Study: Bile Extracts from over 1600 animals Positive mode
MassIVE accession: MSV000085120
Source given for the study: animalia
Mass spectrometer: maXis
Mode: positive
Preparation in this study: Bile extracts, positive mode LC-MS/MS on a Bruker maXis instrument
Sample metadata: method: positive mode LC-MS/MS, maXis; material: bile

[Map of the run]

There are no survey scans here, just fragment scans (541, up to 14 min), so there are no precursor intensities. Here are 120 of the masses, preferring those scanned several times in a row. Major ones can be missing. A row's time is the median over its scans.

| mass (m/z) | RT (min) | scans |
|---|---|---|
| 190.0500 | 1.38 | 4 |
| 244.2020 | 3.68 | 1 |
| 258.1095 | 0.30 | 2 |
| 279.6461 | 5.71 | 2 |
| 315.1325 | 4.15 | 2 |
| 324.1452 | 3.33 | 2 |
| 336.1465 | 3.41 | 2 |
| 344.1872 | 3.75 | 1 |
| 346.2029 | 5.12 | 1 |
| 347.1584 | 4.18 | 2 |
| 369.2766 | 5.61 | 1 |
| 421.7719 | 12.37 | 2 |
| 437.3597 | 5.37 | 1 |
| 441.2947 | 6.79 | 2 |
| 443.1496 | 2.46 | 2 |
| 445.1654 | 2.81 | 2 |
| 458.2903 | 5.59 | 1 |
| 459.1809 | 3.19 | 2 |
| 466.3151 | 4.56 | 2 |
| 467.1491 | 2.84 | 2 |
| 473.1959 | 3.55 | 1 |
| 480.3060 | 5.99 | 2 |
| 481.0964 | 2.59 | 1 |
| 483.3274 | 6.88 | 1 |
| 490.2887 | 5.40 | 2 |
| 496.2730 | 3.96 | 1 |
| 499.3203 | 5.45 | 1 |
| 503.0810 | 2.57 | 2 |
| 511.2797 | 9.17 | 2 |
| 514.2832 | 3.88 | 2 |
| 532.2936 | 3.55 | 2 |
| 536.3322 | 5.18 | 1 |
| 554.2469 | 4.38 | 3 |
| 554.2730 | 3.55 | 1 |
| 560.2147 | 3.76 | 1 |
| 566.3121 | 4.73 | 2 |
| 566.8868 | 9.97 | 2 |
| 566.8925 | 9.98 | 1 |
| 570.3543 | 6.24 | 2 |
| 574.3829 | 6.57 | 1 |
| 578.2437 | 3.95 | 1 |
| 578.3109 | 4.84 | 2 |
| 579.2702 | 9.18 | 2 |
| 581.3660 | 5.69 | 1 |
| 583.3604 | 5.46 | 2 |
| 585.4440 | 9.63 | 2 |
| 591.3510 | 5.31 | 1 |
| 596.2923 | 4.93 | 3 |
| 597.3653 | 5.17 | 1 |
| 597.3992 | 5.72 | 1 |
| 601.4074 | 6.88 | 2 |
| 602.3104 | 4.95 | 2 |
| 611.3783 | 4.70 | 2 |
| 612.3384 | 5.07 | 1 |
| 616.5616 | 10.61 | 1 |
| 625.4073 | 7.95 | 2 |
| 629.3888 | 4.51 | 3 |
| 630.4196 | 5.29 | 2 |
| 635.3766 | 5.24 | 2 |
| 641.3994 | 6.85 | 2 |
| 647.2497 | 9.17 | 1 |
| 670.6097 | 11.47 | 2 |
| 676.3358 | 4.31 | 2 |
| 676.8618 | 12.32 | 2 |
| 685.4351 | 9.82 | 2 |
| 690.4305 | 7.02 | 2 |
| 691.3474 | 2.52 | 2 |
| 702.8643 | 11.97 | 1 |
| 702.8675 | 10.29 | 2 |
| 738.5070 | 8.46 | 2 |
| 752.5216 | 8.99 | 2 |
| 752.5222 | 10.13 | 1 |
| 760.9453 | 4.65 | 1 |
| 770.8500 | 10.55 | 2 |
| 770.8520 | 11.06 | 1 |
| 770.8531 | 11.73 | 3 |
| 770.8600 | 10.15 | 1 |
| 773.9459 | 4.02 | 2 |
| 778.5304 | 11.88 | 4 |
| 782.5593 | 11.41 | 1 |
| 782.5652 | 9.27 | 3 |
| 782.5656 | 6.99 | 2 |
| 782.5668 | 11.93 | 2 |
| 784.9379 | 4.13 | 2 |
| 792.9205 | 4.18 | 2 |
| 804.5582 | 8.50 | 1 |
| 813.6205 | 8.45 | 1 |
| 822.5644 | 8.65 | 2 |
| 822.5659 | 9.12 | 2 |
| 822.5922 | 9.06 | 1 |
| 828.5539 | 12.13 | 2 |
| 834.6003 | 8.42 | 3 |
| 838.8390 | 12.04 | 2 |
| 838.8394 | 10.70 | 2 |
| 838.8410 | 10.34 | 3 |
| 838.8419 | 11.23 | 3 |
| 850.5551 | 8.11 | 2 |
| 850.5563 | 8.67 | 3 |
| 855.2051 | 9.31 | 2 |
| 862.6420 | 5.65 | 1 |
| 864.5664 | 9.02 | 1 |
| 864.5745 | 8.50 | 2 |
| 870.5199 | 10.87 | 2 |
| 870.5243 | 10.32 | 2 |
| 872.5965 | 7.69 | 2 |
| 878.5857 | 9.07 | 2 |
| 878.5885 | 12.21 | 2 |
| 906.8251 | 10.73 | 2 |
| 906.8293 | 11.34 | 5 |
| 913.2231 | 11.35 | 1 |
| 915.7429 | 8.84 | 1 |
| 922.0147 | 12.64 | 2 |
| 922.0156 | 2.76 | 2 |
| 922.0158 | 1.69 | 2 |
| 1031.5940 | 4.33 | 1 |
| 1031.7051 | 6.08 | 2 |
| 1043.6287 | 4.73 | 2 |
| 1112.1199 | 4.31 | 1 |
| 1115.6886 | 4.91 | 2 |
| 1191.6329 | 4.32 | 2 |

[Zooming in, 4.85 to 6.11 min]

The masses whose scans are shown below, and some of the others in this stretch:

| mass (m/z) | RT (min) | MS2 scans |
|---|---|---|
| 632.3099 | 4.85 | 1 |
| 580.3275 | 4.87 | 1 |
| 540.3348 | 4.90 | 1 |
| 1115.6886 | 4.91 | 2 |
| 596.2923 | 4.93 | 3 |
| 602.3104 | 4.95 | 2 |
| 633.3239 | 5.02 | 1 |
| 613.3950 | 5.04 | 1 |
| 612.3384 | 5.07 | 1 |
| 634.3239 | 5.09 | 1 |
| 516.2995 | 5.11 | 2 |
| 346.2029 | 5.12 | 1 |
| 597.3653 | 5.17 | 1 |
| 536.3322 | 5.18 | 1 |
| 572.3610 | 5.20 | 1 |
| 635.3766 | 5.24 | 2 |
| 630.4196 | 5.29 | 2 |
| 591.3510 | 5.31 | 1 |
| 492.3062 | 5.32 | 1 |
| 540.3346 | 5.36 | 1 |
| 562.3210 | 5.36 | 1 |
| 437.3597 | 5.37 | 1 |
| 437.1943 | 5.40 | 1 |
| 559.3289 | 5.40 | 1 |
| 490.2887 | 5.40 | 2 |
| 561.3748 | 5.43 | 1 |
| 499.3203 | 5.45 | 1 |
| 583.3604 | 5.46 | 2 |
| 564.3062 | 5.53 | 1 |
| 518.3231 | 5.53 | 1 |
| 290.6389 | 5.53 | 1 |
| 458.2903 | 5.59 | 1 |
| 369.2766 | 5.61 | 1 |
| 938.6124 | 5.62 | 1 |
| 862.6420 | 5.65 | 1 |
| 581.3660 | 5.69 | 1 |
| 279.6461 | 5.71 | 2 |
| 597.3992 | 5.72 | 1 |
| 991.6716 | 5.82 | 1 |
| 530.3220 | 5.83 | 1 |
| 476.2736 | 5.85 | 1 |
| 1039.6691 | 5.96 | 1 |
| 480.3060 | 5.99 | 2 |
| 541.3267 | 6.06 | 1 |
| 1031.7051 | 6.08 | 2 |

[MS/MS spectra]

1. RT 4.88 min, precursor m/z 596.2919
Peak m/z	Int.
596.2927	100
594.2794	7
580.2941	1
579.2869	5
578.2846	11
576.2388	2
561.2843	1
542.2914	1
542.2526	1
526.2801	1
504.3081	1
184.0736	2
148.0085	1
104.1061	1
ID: Mass differences fit H2O to 578.2846. Small ions: 104.1061 C5H14NO+.

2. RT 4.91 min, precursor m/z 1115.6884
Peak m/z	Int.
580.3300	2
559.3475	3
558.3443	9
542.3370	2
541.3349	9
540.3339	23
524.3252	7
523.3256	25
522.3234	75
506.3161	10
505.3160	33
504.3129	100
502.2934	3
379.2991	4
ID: Composition C58H103N2O14S2+; not identified further.

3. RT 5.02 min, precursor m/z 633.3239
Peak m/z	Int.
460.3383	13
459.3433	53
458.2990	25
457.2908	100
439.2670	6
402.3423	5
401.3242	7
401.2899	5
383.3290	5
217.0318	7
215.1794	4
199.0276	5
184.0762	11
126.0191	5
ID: Mass differences fit C6H8O6 to 457.2908. Fragment formulas: 401.3242 C23H45O5+, 217.0318 C6H10NaO7+, 215.1794 C16H23+. Tentative composition C32H50NaO11+.

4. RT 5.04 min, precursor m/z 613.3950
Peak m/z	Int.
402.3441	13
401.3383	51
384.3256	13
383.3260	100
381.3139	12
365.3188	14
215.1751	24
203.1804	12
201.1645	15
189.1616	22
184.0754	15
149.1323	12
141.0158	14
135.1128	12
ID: Composition C33H57O10+; not identified further. A better scan would help confirm this. Some main peaks are unassigned, so the spectrum may be mixed.

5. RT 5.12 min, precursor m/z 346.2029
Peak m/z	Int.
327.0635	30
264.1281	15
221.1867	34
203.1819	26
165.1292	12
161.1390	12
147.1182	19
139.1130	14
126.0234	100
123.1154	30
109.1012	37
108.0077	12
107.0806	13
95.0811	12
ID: Likely formula C17H31NO4S ([M+H]+, ion C17H32NO4S+).

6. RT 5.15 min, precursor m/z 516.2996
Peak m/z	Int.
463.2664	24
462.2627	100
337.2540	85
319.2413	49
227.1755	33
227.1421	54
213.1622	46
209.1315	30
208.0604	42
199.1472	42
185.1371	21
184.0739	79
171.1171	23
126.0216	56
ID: Formula C26H45NO7S, ion [M+H]+. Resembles Taurocholic acid (O=S(=O)(O)CCNC(=O)CCC(C)C1CCC2C3C(O)CC4CC(O)CCC4(C)C3CC(O)C12C) but not peak for peak; possibly an isomer. Compound class: Lipids and lipid-like molecules / Steroids and steroid derivatives.

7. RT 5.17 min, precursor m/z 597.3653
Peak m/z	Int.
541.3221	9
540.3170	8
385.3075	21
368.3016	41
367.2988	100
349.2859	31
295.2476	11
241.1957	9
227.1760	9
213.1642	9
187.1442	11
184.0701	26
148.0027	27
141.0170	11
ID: Tentative composition C32H53O10+. A better scan would help confirm this.

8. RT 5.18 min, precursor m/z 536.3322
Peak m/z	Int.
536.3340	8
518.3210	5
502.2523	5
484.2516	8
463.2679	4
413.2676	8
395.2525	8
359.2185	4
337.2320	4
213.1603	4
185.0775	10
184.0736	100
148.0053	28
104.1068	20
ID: A weak lead: PC 18:1, C26H50NO8P, [M+H]+.

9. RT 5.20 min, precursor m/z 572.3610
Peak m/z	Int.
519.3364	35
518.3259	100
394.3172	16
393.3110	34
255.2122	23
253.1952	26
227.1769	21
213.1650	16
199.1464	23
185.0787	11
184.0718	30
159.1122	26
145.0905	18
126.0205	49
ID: Tentative composition C30H54NO7S+. Class: Steroids and steroid derivatives.
Possible structures for C30H53NO7S [M+H]+ (probability):
  CC(CCC(=O)NCCS(=O)(=O)O)C1(C)CCC2(C)C1(C)C(O)CC1(C)C3(C)CCC(O)CC3CC(O)C12C (0.15)
  CCC1C2CC(O)CCC2(C)C2CC(O)C3(C)C(C(C)CC(C)C(=O)NCCS(=O)(=O)O)CCC3C2C1(C)O (0.05)
  something else (0.80)

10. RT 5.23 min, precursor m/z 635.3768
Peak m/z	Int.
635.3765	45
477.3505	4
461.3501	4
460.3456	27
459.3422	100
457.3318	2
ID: Likely formula C33H56O10 ([M+Na]+, ion C33H56NaO10+). Class: Steroids and steroid derivatives.
Possible structures for C33H56O10 [M+Na]+ (probability):
  cholestane-3,7,12,25-tetrol-3-glucuronide, CC(CCCC(C)(C)O)C1CCC2C3C(O)CC4CC(OC5OC(C(=O)O)C(O)C(O)C5O)CCC4(C)C3CC(O)C12C (0.18)
  CC(C)CC(CC(C)C1CCC2C3C(O)CC4CC(O)CCC4(C)C3CC(O)C12C)OC1OC(C(=O)O)C(O)C(O)C1O (0.03)
  something else (0.79)

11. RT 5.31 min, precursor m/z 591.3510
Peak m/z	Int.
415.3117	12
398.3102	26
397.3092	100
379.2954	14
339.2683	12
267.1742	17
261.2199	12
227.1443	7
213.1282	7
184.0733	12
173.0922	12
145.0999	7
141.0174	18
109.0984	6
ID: Peaks explained: 397.3092 C27H41O2+, 141.0174 C6H5O4+. Tentative composition C33H51O9+.

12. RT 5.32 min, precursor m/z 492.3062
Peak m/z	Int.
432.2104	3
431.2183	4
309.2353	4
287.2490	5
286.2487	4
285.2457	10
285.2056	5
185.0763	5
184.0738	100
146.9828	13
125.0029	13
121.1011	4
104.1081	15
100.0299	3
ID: Peaks explained: 285.2056 C16H29O4+, 146.9828 C4H4O4P+, 121.1011 C9H13+, 104.1081 C5H14NO+. Probably LPC 16:2, C24H46NO7P, as [M+H]+.

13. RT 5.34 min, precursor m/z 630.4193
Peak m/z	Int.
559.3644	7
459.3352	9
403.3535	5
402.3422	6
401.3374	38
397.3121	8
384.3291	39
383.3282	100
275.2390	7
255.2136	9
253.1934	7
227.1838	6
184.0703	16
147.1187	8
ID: Comes out with scan 10, and the two masses fit one molecule, C33H56O10, as [M+Na]+ there and [M+NH4]+ here. So this ion is probably C33H60NO10+.

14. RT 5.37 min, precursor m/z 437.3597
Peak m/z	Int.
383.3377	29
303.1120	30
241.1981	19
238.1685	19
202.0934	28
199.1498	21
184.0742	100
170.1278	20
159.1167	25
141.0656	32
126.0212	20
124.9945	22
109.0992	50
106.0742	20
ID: Small ions: 159.1167 C12H15+.

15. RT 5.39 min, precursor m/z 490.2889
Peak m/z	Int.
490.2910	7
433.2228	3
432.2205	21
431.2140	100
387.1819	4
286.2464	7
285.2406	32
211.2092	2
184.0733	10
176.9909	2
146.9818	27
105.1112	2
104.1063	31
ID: Mass differences fit C3H9N to 431.2140. Assigned product ions: 431.2140 C19H37NaO7P+, 285.2406 C17H33O3+. A weak lead: LPC 14:0, C22H46NO7P, [M+Na]+.

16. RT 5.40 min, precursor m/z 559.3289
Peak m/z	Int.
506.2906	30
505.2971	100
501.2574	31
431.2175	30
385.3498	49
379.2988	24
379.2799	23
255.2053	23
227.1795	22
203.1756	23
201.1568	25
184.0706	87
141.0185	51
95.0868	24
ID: Mass differences fit 3 H2O to 505.2971. Small ions: 95.0868 C7H11+.

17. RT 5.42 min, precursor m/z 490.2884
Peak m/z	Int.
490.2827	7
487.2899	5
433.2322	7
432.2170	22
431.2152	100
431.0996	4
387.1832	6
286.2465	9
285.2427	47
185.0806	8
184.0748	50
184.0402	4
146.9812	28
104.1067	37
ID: Neutral losses: C3H9N (trimethylamine) to 431.2152. Characteristic ions: 104.1067 choline. [M+Na]+ of C22H46NO7P. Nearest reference: LPC 14:0; the fit is partial. Branching and the place of the chain on the backbone are not determined. Class: lysophosphatidylcholine.

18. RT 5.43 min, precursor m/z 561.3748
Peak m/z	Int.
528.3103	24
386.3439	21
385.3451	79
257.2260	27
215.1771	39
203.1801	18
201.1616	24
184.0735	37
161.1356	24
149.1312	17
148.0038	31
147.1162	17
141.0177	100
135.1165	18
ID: Mass differences fit C6H8O6 to 385.3451.

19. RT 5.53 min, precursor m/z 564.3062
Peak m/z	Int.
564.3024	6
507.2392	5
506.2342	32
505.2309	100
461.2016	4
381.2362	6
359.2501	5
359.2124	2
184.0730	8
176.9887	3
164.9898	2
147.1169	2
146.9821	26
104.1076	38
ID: Mass differences fit C3H9N to 505.2309. Probably LPC 20:5, C28H48NO7P, as [M+Na]+.

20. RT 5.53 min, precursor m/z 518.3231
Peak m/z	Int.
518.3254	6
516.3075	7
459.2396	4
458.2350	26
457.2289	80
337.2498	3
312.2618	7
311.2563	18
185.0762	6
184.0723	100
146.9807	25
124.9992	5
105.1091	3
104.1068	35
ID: Likely formula C26H48NO7P ([M+H]+, ion C26H49NO7P+). Class: Glycerophospholipids.

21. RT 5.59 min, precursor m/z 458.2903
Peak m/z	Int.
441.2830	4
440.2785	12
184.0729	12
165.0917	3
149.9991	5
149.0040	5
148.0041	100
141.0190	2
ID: Mass differences fit H2O to 440.2785. Formula candidates: C24H44NO5S+, score 0.38.

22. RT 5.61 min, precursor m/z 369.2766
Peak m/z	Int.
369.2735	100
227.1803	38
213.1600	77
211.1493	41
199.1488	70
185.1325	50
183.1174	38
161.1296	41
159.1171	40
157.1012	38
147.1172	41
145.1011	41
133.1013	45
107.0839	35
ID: Small ions: 159.1171 C12H15+, 157.1012 C12H13+, 147.1172 C11H15+, 145.1011 C11H13+, 133.1013 C10H13+. Formula candidates: C23H38NaO2+, score 0.09.

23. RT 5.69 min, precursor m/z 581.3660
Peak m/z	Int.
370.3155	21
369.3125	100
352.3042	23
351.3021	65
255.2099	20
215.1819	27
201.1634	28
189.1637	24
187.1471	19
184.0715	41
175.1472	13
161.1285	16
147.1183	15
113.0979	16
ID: No confident match or formula.

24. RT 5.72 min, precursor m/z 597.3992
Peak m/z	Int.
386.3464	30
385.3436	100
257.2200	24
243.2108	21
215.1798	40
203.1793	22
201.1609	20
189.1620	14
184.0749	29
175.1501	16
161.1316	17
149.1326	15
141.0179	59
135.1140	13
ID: Likely formula C33H56O9 ([M+H]+, ion C33H57O9+). Class: Steroids and steroid derivatives.

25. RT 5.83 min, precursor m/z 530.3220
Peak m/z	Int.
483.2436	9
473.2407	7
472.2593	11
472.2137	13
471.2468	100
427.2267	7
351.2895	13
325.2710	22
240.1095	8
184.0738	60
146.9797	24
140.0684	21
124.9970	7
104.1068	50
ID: Mass differences fit C3H9N to 471.2468. Assigned product ions: 471.2468 C22H41NaO7P+, 140.0684 C5H11NNaO2+, 104.1068 C5H14NO+. A weak lead: LPC 17:1, C25H50NO7P, [M+Na]+.

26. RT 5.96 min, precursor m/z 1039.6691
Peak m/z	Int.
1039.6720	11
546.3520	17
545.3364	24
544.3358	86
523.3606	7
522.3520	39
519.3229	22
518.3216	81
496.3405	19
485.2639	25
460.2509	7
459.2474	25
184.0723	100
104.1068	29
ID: Probably LPC 18:2, C26H50NO7P, as [2M+H]+. Another ion of the same compound would help confirm this.

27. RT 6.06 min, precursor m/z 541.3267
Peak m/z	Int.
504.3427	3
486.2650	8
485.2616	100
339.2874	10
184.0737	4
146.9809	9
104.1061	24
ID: Mass differences fit C4H8 to 485.2616. Small ions: 104.1061 C5H14NO+.

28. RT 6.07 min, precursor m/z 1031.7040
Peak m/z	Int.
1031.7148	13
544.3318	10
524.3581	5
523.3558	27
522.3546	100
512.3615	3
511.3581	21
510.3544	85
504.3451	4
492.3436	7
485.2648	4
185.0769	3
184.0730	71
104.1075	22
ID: Tentative composition C49H106N2NaO14P2+. Another ion of the same compound would help confirm this.

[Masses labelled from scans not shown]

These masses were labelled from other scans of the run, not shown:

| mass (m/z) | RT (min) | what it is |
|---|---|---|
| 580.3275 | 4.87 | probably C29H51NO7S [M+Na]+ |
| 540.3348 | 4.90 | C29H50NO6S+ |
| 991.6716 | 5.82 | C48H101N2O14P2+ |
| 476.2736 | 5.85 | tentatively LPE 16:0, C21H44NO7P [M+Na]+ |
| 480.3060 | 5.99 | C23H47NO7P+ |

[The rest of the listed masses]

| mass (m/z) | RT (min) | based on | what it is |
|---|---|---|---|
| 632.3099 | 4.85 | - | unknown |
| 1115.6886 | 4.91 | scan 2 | probably C58H103N2O14S2+ |
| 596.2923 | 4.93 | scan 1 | unknown |
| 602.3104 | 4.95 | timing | probably [M+2Na-H]+ of the molecule that gives 580.3275 (C29H51NO7S) |
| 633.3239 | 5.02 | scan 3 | tentatively C32H50NaO11+ |
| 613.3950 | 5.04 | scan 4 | probably C33H57O10+ (the spectrum may be mixed) |
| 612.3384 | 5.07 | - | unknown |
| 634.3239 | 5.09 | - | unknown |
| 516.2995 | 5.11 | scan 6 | tentatively Taurocholic acid or an isomer, C26H45NO7S [M+H]+ |
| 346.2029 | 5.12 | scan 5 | probably C17H31NO4S [M+H]+ |
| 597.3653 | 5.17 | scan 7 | tentatively C32H53O10+ |
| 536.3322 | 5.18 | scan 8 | tentatively PC 18:1, C26H50NO8P [M+H]+ |
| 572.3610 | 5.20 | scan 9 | tentatively C30H54NO7S+ |
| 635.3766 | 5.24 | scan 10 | probably C33H56O10 [M+Na]+ |
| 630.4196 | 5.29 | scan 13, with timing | probably [M+NH4]+ of the molecule that gives 635.3766 (C33H56O10) |
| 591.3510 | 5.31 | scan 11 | tentatively C33H51O9+ |
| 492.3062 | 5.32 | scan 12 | likely LPC 16:2, C24H46NO7P [M+H]+ |
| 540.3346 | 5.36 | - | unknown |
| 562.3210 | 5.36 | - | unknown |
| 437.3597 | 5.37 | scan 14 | unknown |
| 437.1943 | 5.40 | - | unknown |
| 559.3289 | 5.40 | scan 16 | unknown |
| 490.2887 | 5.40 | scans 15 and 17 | tentatively LPC 14:0, C22H46NO7P [M+Na]+ |
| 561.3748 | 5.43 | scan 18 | unknown |
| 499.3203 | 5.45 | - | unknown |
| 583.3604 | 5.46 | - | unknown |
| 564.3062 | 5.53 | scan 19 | likely LPC 20:5, C28H48NO7P [M+Na]+ |
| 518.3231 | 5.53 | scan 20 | probably C26H48NO7P [M+H]+ |
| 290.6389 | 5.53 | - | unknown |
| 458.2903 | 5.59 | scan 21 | unknown |
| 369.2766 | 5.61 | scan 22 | unknown |
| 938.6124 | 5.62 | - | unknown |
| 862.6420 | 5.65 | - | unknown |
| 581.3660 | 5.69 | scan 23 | unknown |
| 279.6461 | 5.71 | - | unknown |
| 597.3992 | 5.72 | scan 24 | probably C33H56O9 [M+H]+ |
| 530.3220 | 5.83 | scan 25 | tentatively LPC 17:1, C25H50NO7P [M+Na]+ |
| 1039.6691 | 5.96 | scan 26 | likely LPC 18:2, C26H50NO7P [2M+H]+ |
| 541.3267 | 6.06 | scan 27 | unknown |
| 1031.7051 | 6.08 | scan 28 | tentatively C49H106N2NaO14P2+ |

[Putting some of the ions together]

- At 4.87 min, 2 masses probably come from one molecule, C29H51NO7S: 580.3275 [M+Na]+ and 602.3104 [M+2Na-H]+.
- At 5.24 min, 2 masses probably come from one molecule, C33H56O10: 635.3766 [M+Na]+ and 630.4196 [M+NH4]+.